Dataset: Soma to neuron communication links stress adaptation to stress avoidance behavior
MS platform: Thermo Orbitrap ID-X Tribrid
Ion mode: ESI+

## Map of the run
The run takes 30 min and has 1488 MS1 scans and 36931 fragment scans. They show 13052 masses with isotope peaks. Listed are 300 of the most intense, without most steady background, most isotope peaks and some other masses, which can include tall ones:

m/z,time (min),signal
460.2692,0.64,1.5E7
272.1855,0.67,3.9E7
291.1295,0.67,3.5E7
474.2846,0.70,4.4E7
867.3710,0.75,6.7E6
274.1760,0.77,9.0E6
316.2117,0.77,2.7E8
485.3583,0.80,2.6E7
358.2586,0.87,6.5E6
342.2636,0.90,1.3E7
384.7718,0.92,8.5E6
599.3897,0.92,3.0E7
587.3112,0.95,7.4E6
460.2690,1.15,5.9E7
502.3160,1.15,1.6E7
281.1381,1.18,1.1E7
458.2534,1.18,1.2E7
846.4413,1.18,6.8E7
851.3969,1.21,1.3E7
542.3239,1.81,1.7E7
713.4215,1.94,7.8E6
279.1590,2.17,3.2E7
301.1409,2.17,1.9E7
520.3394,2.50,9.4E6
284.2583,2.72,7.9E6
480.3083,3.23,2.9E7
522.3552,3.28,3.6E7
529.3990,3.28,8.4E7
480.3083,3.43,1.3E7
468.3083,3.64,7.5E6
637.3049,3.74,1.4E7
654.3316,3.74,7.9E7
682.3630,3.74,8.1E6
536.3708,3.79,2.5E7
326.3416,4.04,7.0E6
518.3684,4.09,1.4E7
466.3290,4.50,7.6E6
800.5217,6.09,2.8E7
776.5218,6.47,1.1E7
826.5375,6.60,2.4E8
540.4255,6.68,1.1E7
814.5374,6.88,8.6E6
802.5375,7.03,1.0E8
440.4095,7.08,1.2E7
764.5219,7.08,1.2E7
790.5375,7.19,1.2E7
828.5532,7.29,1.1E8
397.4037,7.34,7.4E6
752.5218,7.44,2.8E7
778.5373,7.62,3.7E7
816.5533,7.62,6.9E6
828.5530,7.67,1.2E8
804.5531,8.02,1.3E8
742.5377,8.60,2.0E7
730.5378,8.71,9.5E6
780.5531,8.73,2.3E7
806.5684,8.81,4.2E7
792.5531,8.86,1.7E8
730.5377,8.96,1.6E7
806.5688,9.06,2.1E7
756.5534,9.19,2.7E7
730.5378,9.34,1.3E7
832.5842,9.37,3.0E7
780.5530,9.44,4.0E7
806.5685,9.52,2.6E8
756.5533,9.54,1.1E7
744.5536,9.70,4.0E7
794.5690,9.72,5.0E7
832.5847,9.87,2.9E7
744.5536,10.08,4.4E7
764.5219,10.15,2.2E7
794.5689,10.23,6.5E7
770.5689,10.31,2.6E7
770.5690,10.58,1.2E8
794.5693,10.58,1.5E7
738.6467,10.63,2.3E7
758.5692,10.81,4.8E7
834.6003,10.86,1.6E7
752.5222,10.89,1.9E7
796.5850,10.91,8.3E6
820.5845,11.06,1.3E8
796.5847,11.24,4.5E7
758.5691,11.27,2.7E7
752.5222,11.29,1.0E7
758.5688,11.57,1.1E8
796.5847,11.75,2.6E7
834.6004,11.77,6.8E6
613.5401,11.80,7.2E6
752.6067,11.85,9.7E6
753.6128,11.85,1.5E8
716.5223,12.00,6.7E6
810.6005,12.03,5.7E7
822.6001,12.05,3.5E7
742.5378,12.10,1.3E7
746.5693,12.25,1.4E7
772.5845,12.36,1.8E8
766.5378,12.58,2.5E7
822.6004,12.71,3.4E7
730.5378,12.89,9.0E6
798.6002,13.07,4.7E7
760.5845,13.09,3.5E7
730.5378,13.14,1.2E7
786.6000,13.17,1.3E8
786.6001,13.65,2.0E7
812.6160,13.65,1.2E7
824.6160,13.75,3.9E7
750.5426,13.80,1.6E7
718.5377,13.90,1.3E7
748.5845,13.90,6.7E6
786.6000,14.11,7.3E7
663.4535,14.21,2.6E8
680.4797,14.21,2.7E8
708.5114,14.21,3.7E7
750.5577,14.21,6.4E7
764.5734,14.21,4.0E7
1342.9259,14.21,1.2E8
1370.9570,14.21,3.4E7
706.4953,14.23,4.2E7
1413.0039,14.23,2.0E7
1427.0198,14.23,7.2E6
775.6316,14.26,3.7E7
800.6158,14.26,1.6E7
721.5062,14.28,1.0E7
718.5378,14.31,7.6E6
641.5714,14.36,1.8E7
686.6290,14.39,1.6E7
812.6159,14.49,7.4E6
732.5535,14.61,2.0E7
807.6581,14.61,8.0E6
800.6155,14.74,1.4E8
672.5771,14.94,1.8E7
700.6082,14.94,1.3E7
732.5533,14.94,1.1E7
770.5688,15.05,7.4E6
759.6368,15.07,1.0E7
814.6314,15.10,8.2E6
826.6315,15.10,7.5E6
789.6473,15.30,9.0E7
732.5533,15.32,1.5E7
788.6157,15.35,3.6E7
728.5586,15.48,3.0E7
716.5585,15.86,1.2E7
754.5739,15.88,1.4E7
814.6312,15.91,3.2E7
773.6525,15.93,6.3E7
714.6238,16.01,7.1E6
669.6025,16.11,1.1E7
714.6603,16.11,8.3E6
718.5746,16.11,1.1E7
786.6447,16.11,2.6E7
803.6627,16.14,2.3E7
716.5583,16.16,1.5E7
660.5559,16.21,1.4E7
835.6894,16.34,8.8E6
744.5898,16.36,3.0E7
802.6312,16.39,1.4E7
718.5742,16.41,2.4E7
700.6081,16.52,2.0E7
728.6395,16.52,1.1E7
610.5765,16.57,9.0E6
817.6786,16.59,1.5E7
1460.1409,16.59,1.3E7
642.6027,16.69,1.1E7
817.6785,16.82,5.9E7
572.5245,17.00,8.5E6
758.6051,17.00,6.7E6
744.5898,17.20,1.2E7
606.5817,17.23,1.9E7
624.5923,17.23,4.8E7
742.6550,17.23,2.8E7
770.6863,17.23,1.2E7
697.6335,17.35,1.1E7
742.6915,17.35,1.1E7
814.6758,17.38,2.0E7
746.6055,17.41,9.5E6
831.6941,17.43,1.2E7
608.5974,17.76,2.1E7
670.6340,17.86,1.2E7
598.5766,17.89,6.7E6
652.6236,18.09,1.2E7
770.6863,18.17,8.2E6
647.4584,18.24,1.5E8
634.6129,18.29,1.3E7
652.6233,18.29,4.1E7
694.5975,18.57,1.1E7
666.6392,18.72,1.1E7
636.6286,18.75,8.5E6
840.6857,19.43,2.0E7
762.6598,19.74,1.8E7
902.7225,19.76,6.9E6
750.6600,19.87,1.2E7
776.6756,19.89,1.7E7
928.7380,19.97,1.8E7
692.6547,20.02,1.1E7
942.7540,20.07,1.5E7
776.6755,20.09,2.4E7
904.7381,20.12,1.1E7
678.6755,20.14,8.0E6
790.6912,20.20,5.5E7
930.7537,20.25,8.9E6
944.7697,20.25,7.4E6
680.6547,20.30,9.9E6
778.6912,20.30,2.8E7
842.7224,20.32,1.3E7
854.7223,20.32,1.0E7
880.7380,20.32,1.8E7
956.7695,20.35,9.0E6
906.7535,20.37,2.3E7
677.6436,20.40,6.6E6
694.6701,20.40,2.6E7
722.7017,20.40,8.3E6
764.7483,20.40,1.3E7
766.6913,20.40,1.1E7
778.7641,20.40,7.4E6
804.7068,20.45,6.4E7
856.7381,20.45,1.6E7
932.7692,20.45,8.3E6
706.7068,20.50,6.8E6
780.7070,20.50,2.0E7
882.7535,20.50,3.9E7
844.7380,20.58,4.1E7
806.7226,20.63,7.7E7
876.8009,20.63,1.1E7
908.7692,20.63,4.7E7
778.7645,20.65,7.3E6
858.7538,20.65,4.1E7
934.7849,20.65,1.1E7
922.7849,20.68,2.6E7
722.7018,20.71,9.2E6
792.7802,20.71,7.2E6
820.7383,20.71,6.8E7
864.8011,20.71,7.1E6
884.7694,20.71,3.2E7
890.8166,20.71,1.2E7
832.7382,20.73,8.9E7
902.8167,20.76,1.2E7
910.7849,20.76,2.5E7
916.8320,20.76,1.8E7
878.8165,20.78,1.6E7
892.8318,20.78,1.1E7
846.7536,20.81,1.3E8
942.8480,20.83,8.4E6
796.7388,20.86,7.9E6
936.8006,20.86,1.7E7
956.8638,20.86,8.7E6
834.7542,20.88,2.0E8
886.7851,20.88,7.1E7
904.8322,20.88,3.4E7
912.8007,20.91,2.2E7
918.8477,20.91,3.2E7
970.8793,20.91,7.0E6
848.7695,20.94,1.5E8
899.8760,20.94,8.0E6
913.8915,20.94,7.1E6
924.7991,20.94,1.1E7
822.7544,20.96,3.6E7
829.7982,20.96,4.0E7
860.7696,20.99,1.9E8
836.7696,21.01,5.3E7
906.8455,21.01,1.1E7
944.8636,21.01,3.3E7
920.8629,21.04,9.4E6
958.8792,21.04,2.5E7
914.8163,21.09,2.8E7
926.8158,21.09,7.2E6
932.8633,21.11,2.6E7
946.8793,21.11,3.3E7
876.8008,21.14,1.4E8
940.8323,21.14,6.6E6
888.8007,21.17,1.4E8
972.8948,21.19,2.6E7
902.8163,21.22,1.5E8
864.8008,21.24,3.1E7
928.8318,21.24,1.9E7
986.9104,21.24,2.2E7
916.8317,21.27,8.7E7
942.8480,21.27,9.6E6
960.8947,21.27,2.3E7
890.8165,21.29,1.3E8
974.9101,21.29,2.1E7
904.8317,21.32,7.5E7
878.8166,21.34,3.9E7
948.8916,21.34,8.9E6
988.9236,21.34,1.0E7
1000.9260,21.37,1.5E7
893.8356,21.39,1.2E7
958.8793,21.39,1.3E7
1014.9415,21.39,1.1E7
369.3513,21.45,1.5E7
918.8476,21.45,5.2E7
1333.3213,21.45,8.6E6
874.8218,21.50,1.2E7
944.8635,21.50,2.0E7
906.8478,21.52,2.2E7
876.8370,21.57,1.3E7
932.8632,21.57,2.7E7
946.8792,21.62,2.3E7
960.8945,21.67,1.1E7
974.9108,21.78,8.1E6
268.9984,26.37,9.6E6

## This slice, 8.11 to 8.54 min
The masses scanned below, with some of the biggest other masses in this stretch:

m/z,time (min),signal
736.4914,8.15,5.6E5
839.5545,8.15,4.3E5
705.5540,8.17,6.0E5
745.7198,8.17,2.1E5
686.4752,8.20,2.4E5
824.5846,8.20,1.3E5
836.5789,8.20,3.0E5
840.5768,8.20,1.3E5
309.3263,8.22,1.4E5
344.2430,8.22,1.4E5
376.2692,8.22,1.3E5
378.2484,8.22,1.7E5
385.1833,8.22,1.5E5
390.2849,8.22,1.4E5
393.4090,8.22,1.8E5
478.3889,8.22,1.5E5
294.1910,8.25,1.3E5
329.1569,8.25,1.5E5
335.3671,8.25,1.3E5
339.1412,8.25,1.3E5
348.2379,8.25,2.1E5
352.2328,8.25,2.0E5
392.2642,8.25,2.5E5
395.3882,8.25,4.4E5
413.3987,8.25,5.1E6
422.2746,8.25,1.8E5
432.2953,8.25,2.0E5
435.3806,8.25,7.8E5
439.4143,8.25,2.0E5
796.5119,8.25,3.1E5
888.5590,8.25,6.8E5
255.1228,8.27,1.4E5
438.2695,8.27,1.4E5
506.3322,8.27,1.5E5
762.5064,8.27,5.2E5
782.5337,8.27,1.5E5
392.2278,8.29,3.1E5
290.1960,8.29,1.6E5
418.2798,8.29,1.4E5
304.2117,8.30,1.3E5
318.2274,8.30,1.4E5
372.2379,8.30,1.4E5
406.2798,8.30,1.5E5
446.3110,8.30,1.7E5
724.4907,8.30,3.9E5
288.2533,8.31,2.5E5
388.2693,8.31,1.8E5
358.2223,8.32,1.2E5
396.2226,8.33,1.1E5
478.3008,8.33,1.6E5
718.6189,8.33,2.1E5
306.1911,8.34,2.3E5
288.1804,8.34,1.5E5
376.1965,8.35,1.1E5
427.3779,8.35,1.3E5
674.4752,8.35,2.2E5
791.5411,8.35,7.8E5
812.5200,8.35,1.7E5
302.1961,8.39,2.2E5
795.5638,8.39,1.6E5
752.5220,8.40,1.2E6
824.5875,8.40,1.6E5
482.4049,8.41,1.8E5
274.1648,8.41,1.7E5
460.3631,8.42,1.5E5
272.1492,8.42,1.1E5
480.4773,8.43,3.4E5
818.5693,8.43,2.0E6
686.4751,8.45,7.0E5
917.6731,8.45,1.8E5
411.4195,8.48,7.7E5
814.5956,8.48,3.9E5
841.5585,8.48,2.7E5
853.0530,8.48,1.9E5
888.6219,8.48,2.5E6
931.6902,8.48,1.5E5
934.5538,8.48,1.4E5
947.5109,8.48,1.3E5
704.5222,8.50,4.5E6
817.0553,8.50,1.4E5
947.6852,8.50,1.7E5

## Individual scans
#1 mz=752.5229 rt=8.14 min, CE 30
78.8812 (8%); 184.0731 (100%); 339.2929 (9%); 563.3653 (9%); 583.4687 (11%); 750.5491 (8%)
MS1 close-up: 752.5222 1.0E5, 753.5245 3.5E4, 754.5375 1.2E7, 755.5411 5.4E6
phosphatidylcholine; PC 34:5; C42H74NO8P; [M+H]+. Only the total of carbons and double bonds is known.
Peak assignments: 184.0731 C5H15NO4P+; 583.4687 C31H68O7P+ (loss of C11H7NO)

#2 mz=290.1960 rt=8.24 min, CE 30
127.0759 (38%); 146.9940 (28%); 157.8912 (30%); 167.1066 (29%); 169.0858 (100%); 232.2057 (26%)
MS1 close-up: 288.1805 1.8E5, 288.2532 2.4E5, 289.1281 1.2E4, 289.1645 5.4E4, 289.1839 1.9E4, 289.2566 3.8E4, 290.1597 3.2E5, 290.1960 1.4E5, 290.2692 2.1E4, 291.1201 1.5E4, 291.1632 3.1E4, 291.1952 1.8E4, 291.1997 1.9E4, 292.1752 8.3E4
Ion formula probably C14H28NO5+. A better scan would help confirm this. Some main peaks are unassigned, so the spectrum may be mixed. The spectrum may be mixed.

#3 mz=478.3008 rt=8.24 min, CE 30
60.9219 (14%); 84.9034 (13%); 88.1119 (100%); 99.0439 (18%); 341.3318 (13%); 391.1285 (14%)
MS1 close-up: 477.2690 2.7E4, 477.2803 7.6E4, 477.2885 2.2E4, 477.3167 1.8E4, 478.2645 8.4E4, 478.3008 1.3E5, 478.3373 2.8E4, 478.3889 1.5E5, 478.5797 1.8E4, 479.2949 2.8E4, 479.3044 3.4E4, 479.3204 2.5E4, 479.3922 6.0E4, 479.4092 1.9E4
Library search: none. Tentative formulas, best first: C23H44NO9+ 0.35. Small ions: 99.0439 C5H7O2+, 88.1119 C5H14N+. The spectrum may be mixed.

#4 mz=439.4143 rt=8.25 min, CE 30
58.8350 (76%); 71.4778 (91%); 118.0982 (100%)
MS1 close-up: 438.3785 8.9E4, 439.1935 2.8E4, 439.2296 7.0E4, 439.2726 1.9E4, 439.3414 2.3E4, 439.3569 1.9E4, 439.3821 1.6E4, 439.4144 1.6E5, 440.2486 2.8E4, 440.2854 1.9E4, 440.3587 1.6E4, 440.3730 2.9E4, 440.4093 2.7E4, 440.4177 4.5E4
Ion formula probably C28H55O3+. This ion alone may not settle the call. Some main peaks are unassigned, so the spectrum may be mixed. The spectrum may be mixed.

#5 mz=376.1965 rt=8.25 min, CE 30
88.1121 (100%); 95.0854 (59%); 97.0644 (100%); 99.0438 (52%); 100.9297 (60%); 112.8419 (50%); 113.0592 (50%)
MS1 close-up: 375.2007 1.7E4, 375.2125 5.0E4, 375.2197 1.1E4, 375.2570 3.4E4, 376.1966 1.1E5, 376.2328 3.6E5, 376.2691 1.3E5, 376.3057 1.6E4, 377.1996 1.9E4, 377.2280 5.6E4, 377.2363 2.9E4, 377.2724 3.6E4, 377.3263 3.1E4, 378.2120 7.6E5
Ion formula probably C17H30NO8+. A better scan would help confirm this. The spectrum may be mixed.
Peak assignments: 95.0854 C7H11+; 97.0644 C6H9O+; 99.0438 C5H7O2+; 113.0592 C6H9O2+

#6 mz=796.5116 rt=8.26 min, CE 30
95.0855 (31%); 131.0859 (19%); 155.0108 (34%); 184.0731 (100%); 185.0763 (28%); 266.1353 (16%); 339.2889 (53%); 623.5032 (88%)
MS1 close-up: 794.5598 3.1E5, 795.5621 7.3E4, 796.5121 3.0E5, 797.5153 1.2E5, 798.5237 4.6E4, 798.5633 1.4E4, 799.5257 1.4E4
Probably PS 37:5, C43H74NO10P, as [M+H]+.
Peak assignments: 95.0855 C7H11+; 131.0859 C10H11+; 155.0108 C3H8O5P+; 184.0731 C5H15NO4P+; 339.2889 C21H39O3+; 623.5032 C41H67O4+ (loss of C2H8NO6P)

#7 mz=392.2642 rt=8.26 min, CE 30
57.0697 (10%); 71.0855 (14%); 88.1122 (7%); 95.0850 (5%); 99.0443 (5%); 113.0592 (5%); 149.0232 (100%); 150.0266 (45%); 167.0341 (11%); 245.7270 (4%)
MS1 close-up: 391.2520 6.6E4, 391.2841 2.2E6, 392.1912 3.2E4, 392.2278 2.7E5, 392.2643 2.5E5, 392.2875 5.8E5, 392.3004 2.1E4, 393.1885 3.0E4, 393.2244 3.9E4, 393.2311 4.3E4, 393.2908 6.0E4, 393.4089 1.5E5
Ion formula probably C19H38NO7+. This ion alone may not settle the call. The spectrum may be mixed.
Peak assignments: 57.0697 C4H9+; 71.0855 C5H11+; 88.1122 C5H14N+; 95.0850 C7H11+; 99.0443 C5H7O2+; 113.0592 C6H9O2+; 149.0232 C8H5O3+; 167.0341 C8H7O4+

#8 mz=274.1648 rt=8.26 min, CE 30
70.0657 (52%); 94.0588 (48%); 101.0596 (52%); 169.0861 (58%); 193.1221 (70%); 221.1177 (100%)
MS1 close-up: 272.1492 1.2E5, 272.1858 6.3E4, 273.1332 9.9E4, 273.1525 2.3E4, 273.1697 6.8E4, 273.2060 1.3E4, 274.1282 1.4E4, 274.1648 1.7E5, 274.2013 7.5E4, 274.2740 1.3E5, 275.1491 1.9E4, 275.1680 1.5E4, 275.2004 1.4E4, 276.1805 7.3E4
Ion formula probably C13H24NO5+. The spectrum may be mixed.
Peak assignments: 70.0657 C4H8N+; 101.0596 C5H9O2+ (loss of C8H15NO3); 169.0861 C9H13O3+ (loss of C4H11NO2); 193.1221 C12H17O2+; 221.1177 C13H17O3+ (loss of 2 H2O + NH3)

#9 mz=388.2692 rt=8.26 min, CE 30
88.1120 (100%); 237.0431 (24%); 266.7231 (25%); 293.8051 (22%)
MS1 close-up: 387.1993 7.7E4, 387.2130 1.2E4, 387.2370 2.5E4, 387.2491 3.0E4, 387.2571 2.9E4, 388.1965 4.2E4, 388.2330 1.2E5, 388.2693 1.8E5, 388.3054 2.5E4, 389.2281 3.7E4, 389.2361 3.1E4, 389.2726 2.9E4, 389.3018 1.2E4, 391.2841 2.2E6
Ion formula probably C20H38NO6+. A better scan would help confirm this. The spectrum may be mixed.
Peak assignments: 88.1120 C5H14N+

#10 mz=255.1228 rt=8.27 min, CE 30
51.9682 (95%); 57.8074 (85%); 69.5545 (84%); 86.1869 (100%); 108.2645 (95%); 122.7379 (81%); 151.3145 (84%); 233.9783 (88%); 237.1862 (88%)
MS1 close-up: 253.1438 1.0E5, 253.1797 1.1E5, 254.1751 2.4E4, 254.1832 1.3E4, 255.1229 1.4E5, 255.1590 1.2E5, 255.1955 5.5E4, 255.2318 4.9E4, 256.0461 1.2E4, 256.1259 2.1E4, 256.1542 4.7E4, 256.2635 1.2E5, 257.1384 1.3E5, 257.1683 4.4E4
Ion formula probably C13H19O5+. This ion alone may not settle the call. Some main peaks are unassigned, so the spectrum may be mixed. The spectrum may be mixed.

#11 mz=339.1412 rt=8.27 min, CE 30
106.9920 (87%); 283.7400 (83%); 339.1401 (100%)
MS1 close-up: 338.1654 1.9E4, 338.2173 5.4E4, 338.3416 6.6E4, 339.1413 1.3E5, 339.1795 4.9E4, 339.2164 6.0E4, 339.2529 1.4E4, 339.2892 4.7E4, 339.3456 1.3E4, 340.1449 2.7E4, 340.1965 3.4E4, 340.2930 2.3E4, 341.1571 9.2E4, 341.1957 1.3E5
Ion formula probably C15H24NaO7+. This ion alone may not settle the call. The spectrum may be mixed.

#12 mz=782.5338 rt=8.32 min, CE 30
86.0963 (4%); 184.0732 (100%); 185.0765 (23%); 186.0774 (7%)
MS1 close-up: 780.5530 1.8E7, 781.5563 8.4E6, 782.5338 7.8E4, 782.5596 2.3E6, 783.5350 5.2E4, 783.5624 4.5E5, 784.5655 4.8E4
Ion formula probably C43H77NO9P+. The spectrum may be mixed.
Peak assignments: 86.0963 C5H12N+; 184.0732 C5H15NO4P+

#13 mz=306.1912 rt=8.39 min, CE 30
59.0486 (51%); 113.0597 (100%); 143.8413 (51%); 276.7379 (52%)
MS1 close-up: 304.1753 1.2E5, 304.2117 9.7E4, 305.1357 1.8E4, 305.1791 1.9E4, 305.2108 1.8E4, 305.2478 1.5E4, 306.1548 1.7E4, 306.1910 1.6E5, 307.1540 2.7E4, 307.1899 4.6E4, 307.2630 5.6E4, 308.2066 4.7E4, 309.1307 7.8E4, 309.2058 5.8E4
Ion formula probably C14H28NO6+.
Peak assignments: 59.0486 C3H7O+; 113.0597 C6H9O2+ (loss of C8H19NO4)

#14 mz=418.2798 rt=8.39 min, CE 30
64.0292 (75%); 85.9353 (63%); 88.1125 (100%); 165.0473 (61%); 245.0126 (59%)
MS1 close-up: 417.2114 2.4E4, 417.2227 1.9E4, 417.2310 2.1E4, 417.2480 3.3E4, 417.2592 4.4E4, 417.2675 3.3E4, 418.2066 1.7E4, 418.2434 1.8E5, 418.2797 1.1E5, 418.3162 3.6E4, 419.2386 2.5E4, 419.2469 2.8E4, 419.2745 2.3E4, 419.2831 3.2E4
Ion formula probably C21H40NO7+. A better scan would help confirm this. Some main peaks are unassigned, so the spectrum may be mixed. The spectrum may be mixed.

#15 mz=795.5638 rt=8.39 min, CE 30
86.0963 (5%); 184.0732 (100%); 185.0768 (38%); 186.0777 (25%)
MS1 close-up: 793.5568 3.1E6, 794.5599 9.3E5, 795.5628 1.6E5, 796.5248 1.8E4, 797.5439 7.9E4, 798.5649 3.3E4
A weak lead: PC 36:6, C44H76NO8P, [M+NH4]+. This ion alone may not settle the call.
Peak assignments: 86.0963 C5H12N+; 184.0732 C5H15NO4P+

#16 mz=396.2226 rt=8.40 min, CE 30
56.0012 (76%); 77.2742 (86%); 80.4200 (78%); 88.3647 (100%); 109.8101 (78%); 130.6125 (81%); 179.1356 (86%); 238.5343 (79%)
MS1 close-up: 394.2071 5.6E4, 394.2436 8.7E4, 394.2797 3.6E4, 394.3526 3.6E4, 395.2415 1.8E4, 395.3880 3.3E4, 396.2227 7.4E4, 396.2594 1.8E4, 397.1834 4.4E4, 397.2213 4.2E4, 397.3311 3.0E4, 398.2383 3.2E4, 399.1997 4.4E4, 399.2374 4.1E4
Ion formula probably C17H34NO9+. This ion alone may not settle the call. Some main peaks are unassigned, so the spectrum may be mixed.

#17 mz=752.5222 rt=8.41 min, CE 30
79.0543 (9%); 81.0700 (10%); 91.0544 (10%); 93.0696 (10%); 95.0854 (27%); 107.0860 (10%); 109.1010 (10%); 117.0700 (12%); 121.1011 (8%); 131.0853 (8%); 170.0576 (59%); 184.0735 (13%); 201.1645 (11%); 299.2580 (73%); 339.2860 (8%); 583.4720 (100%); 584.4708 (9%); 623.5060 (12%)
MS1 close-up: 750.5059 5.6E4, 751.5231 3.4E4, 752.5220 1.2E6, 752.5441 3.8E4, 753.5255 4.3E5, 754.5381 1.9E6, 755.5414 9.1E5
C42H75NO8P+; most likely C42H74NO8P as [M+H]+. No structure assigned. Class: Glycerophospholipids.
Structure candidates for C42H74NO8P [M+H]+, most likely first: PE-NMe2(20:5(5Z,8Z,11Z,14Z,17Z)/15:0), CCC=CCC=CCC=CCC=CCC=CCCCC(=O)OCC(COP(=O)(O)OCCN(C)C)OC(=O)CCCCCCCCCCCCCC 0.14; PE-NMe2(15:0/20:5(5Z,8Z,11Z,14Z,17Z)), CCC=CCC=CCC=CCC=CCC=CCCCC(=O)OC(COC(=O)CCCCCCCCCCCCCC)COP(=O)(O)OCCN(C)C 0.11; other 0.75
Peak assignments: 79.0543 C6H7+; 81.0700 C6H9+; 91.0544 C7H7+; 93.0696 C7H9+; 95.0854 C7H11+; 107.0860 C8H11+; 109.1010 C8H13+; 117.0700 C9H9+; 121.1011 C9H13+; 131.0853 C10H11+; 170.0576 C4H13NO4P+; 184.0735 C5H15NO4P+; 299.2580 C18H35O3+; 583.4720 C38H63O4+ (loss of C4H12NO4P)

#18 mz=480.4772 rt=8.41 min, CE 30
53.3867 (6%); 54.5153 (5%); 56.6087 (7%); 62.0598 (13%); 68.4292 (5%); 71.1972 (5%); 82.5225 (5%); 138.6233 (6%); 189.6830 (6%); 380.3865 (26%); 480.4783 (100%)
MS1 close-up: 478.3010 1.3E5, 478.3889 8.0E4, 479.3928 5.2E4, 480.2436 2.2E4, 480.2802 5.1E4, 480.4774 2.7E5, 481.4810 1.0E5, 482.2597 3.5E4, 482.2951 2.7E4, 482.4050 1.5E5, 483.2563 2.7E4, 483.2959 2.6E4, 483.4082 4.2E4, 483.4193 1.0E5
Ion formula probably C31H62NO2+.

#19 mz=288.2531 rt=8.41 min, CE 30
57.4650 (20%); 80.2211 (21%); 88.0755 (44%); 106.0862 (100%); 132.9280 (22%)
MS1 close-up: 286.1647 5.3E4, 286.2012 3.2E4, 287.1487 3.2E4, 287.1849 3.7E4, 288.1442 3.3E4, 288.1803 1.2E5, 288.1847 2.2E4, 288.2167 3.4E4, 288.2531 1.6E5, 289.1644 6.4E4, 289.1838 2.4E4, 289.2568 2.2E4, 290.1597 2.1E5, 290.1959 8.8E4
Tentatively Lauryl diethanolamide, CCCCCCCCCCCC(=O)N(CCO)CCO or a related isomer (C16H33NO3, [M+H]+). The spectrum may be mixed.
Structure candidates for C16H33NO3 [M+H]+, most likely first: Lauryl diethanolamide, CCCCCCCCCCCC(=O)N(CCO)CCO 0.32; other 0.68
Peak assignments: 88.0755 C4H10NO+; 106.0862 C4H12NO2+ (loss of C12H22O)

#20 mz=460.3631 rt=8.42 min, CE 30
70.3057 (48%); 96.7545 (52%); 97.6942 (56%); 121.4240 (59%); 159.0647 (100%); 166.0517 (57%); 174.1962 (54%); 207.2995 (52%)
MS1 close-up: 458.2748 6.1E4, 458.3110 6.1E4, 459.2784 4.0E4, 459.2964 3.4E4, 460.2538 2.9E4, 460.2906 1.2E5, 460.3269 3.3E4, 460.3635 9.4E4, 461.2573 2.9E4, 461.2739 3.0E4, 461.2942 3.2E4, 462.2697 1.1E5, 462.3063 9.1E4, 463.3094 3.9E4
Composition C25H50NO6+; not identified further. A better scan would help confirm this. Some main peaks are unassigned, so the spectrum may be mixed. The spectrum may be mixed.

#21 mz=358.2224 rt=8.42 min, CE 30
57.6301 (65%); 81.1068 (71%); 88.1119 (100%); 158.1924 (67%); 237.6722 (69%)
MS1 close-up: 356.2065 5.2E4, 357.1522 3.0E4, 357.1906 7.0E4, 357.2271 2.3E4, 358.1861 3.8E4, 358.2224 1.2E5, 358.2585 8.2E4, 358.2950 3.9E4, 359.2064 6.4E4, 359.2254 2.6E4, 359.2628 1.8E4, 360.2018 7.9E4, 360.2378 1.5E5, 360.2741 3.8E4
Ion formula probably C18H32NO6+. This ion alone may not settle the call. Some main peaks are unassigned, so the spectrum may be mixed. The spectrum may be mixed.

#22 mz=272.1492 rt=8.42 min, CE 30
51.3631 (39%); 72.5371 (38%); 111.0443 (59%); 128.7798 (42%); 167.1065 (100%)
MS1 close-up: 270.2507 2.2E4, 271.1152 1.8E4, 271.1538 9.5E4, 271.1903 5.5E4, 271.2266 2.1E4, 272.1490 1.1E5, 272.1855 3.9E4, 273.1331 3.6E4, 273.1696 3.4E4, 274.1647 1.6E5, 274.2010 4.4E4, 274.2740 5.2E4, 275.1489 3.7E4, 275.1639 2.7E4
Composition C13H22NO5+; not identified further. A better scan would help confirm this.
Peak assignments: 111.0443 C6H7O2+ (loss of C7H15NO3); 167.1065 C10H15O2+ (loss of C3H7NO3)

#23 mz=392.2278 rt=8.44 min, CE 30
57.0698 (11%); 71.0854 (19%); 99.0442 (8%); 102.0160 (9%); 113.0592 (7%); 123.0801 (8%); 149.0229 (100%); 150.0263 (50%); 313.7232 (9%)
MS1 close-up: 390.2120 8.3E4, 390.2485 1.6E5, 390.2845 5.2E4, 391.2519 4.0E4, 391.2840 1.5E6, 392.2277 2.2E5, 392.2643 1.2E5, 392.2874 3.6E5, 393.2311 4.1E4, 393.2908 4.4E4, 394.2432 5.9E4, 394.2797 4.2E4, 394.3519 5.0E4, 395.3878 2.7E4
Ion formula probably C18H34NO8+. This ion alone may not settle the call. The spectrum may be mixed.
Peak assignments: 57.0698 C4H9+; 71.0854 C5H11+; 99.0442 C5H7O2+; 113.0592 C6H9O2+; 123.0801 C8H11O+; 149.0229 C8H5O3+

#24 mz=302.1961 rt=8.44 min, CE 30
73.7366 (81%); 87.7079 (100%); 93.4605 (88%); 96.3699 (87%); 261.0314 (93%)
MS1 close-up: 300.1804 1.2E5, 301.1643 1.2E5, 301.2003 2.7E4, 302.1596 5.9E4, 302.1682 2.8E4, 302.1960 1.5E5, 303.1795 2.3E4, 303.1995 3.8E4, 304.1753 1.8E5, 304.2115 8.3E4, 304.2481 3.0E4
Ion formula probably C15H28NO5+. A better scan would help confirm this. Some main peaks are unassigned, so the spectrum may be mixed.

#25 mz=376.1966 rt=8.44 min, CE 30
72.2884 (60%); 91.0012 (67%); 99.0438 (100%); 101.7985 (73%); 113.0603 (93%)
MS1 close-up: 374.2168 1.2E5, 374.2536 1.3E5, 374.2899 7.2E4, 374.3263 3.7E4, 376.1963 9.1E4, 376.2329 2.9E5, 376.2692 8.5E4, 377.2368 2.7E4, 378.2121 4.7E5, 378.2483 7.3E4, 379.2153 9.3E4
Ion formula probably C17H30NO8+. A better scan would help confirm this. The spectrum may be mixed.

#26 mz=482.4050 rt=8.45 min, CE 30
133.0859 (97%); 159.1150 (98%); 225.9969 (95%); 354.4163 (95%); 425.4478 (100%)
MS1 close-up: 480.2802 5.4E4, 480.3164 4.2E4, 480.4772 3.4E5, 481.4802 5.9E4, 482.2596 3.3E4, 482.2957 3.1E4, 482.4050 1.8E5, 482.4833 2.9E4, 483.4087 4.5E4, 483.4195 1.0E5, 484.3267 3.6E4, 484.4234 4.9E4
Composition C25H56NO7+; not identified further. A better scan would help confirm this. Some main peaks are unassigned, so the spectrum may be mixed.

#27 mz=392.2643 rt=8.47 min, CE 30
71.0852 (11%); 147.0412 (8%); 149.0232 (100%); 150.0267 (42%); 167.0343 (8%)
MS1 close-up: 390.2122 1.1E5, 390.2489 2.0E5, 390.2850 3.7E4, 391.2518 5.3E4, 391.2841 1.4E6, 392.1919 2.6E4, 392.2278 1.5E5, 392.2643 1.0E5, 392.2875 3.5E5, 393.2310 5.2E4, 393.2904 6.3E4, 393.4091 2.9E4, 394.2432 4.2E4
Ion formula probably C19H38NO7+. This ion alone may not settle the call. The spectrum may be mixed.
Peak assignments: 71.0852 C5H11+; 149.0232 C8H5O3+; 167.0343 C8H7O4+

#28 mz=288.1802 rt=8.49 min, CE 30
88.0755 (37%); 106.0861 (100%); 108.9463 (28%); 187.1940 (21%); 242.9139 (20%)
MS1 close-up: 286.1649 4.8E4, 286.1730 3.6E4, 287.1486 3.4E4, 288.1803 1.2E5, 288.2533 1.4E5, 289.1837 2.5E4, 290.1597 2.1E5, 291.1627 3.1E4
Ion formula probably C14H26NO5+. The spectrum may be mixed.
Peak assignments: 88.0755 C4H10NO+; 106.0861 C4H12NO2+ (loss of C10H14O3)

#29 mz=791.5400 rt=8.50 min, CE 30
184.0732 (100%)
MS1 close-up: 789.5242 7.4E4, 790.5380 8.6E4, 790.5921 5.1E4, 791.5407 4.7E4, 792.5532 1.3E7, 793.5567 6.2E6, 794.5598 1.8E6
Tentatively CCC=CCC=CCC=CCCCCCCCC(=O)OCC(COP(=O)(O)OCCN(C)C)OC(=O)CCCC=CCC=CCC=CCC=CCCCCC or a related isomer (C45H76NO8P, [M+H]+). Class: Glycerophospholipids. The selected precursor is its M+1 isotope peak.

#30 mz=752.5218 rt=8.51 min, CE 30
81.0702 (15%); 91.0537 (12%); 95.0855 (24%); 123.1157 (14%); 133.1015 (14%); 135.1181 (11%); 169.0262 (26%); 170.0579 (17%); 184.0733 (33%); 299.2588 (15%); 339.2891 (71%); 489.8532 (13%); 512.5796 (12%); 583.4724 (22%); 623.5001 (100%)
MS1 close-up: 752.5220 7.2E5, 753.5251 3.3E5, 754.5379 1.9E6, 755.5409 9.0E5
Composition C42H75NO8P+; not identified further. Class: Glycerophospholipids.
Peak assignments: 81.0702 C6H9+; 91.0537 C7H7+; 95.0855 C7H11+; 123.1157 C9H15+; 133.1015 C10H13+; 169.0262 C4H10O5P+; 170.0579 C4H13NO4P+; 184.0733 C5H15NO4P+; 339.2891 C21H39O3+; 583.4724 C38H63O4+ (loss of C4H12NO4P)

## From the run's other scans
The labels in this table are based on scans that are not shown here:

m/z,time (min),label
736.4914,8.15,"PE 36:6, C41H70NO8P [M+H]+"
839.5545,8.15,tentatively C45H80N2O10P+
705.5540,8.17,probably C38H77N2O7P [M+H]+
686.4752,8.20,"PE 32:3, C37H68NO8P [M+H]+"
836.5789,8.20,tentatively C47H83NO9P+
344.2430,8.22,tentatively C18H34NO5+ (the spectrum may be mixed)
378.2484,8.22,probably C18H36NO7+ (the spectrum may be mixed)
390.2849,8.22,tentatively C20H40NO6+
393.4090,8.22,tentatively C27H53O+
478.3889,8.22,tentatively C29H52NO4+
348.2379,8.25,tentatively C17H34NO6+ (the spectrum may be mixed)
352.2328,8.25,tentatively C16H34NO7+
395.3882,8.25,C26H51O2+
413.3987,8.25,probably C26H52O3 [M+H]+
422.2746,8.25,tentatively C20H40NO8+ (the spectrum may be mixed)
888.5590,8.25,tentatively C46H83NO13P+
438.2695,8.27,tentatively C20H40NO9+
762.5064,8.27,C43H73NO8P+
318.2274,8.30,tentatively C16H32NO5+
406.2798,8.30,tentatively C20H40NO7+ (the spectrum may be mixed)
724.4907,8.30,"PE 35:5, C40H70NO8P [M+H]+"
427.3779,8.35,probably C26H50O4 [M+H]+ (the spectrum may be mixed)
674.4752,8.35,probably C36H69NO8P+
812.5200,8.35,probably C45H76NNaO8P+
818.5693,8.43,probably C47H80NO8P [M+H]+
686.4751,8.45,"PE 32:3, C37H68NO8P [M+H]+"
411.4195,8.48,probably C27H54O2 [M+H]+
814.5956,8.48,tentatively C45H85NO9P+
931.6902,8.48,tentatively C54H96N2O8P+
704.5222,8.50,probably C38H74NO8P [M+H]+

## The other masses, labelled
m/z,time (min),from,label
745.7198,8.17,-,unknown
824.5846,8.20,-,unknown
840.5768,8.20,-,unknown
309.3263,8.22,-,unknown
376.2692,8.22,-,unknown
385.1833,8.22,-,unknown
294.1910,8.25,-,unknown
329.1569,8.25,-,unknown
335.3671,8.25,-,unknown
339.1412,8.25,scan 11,tentatively C15H24NaO7+ (the spectrum may be mixed)
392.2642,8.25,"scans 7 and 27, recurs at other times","tentatively C19H38NO7+ (the spectrum may be mixed) (perhaps background, or a peak's tail)"
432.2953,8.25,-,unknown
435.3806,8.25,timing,probably [M+Na]+ of the molecule that gives 413.3987 (C26H52O3)
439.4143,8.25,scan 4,tentatively C28H55O3+ (the spectrum may be mixed)
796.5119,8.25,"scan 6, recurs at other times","likely PS 37:5, C43H74NO10P [M+H]+ (perhaps background, or a peak's tail)"
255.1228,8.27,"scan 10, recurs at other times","tentatively C13H19O5+ (the spectrum may be mixed) (perhaps background, or a peak's tail)"
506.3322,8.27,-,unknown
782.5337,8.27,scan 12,tentatively C43H77NO9P+ (the spectrum may be mixed)
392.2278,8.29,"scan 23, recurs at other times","tentatively C18H34NO8+ (the spectrum may be mixed) (perhaps background, or a peak's tail)"
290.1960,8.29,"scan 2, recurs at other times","tentatively C14H28NO5+ (the spectrum may be mixed) (perhaps background, or a peak's tail)"
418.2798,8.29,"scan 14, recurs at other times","tentatively C21H40NO7+ (the spectrum may be mixed) (perhaps background, or a peak's tail)"
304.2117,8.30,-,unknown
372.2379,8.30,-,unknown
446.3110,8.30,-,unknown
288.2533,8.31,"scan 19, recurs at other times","tentatively Lauryl diethanolamide or an isomer, C16H33NO3 [M+H]+ (the spectrum may be mixed), usually a lab contaminant (perhaps background, or a peak's tail)"
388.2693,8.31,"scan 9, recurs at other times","tentatively C20H38NO6+ (the spectrum may be mixed) (perhaps background, or a peak's tail)"
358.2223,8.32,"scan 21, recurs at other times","tentatively C18H32NO6+ (the spectrum may be mixed) (perhaps background, or a peak's tail)"
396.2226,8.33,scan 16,tentatively C17H34NO9+ (the spectrum may be mixed)
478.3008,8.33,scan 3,unknown
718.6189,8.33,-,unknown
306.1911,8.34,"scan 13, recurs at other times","tentatively C14H28NO6+ (perhaps background, or a peak's tail)"
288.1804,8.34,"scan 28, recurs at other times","tentatively C14H26NO5+ (the spectrum may be mixed) (perhaps background, or a peak's tail)"
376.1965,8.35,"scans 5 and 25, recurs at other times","tentatively C17H30NO8+ (the spectrum may be mixed) (perhaps background, or a peak's tail)"
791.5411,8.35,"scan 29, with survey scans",probably an isotope peak of 790.5381
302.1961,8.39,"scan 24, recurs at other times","tentatively C15H28NO5+ (the spectrum may be mixed) (perhaps background, or a peak's tail)"
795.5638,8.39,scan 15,"tentatively PC 36:6, C44H76NO8P [M+NH4]+"
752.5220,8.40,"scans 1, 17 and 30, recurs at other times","PC 34:5, C42H74NO8P [M+H]+ (perhaps background, or a peak's tail)"
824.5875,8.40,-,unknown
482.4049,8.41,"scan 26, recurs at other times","probably C25H56NO7+ (the spectrum may be mixed) (perhaps background, or a peak's tail)"
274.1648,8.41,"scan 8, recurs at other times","tentatively C13H24NO5+ (the spectrum may be mixed) (perhaps background, or a peak's tail)"
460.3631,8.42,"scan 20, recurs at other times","probably C25H50NO6+ (the spectrum may be mixed) (perhaps background, or a peak's tail)"
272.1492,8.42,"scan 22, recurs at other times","probably C13H22NO5+ (perhaps background, or a peak's tail)"
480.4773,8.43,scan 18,tentatively C31H62NO2+
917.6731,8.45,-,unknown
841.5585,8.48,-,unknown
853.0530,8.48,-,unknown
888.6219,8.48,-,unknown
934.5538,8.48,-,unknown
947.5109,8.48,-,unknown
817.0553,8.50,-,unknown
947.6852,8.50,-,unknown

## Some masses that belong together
- At 8.25 min, 2 masses probably come from one molecule, C26H52O3: 413.3987 [M+H]+ and 435.3806 [M+Na]+.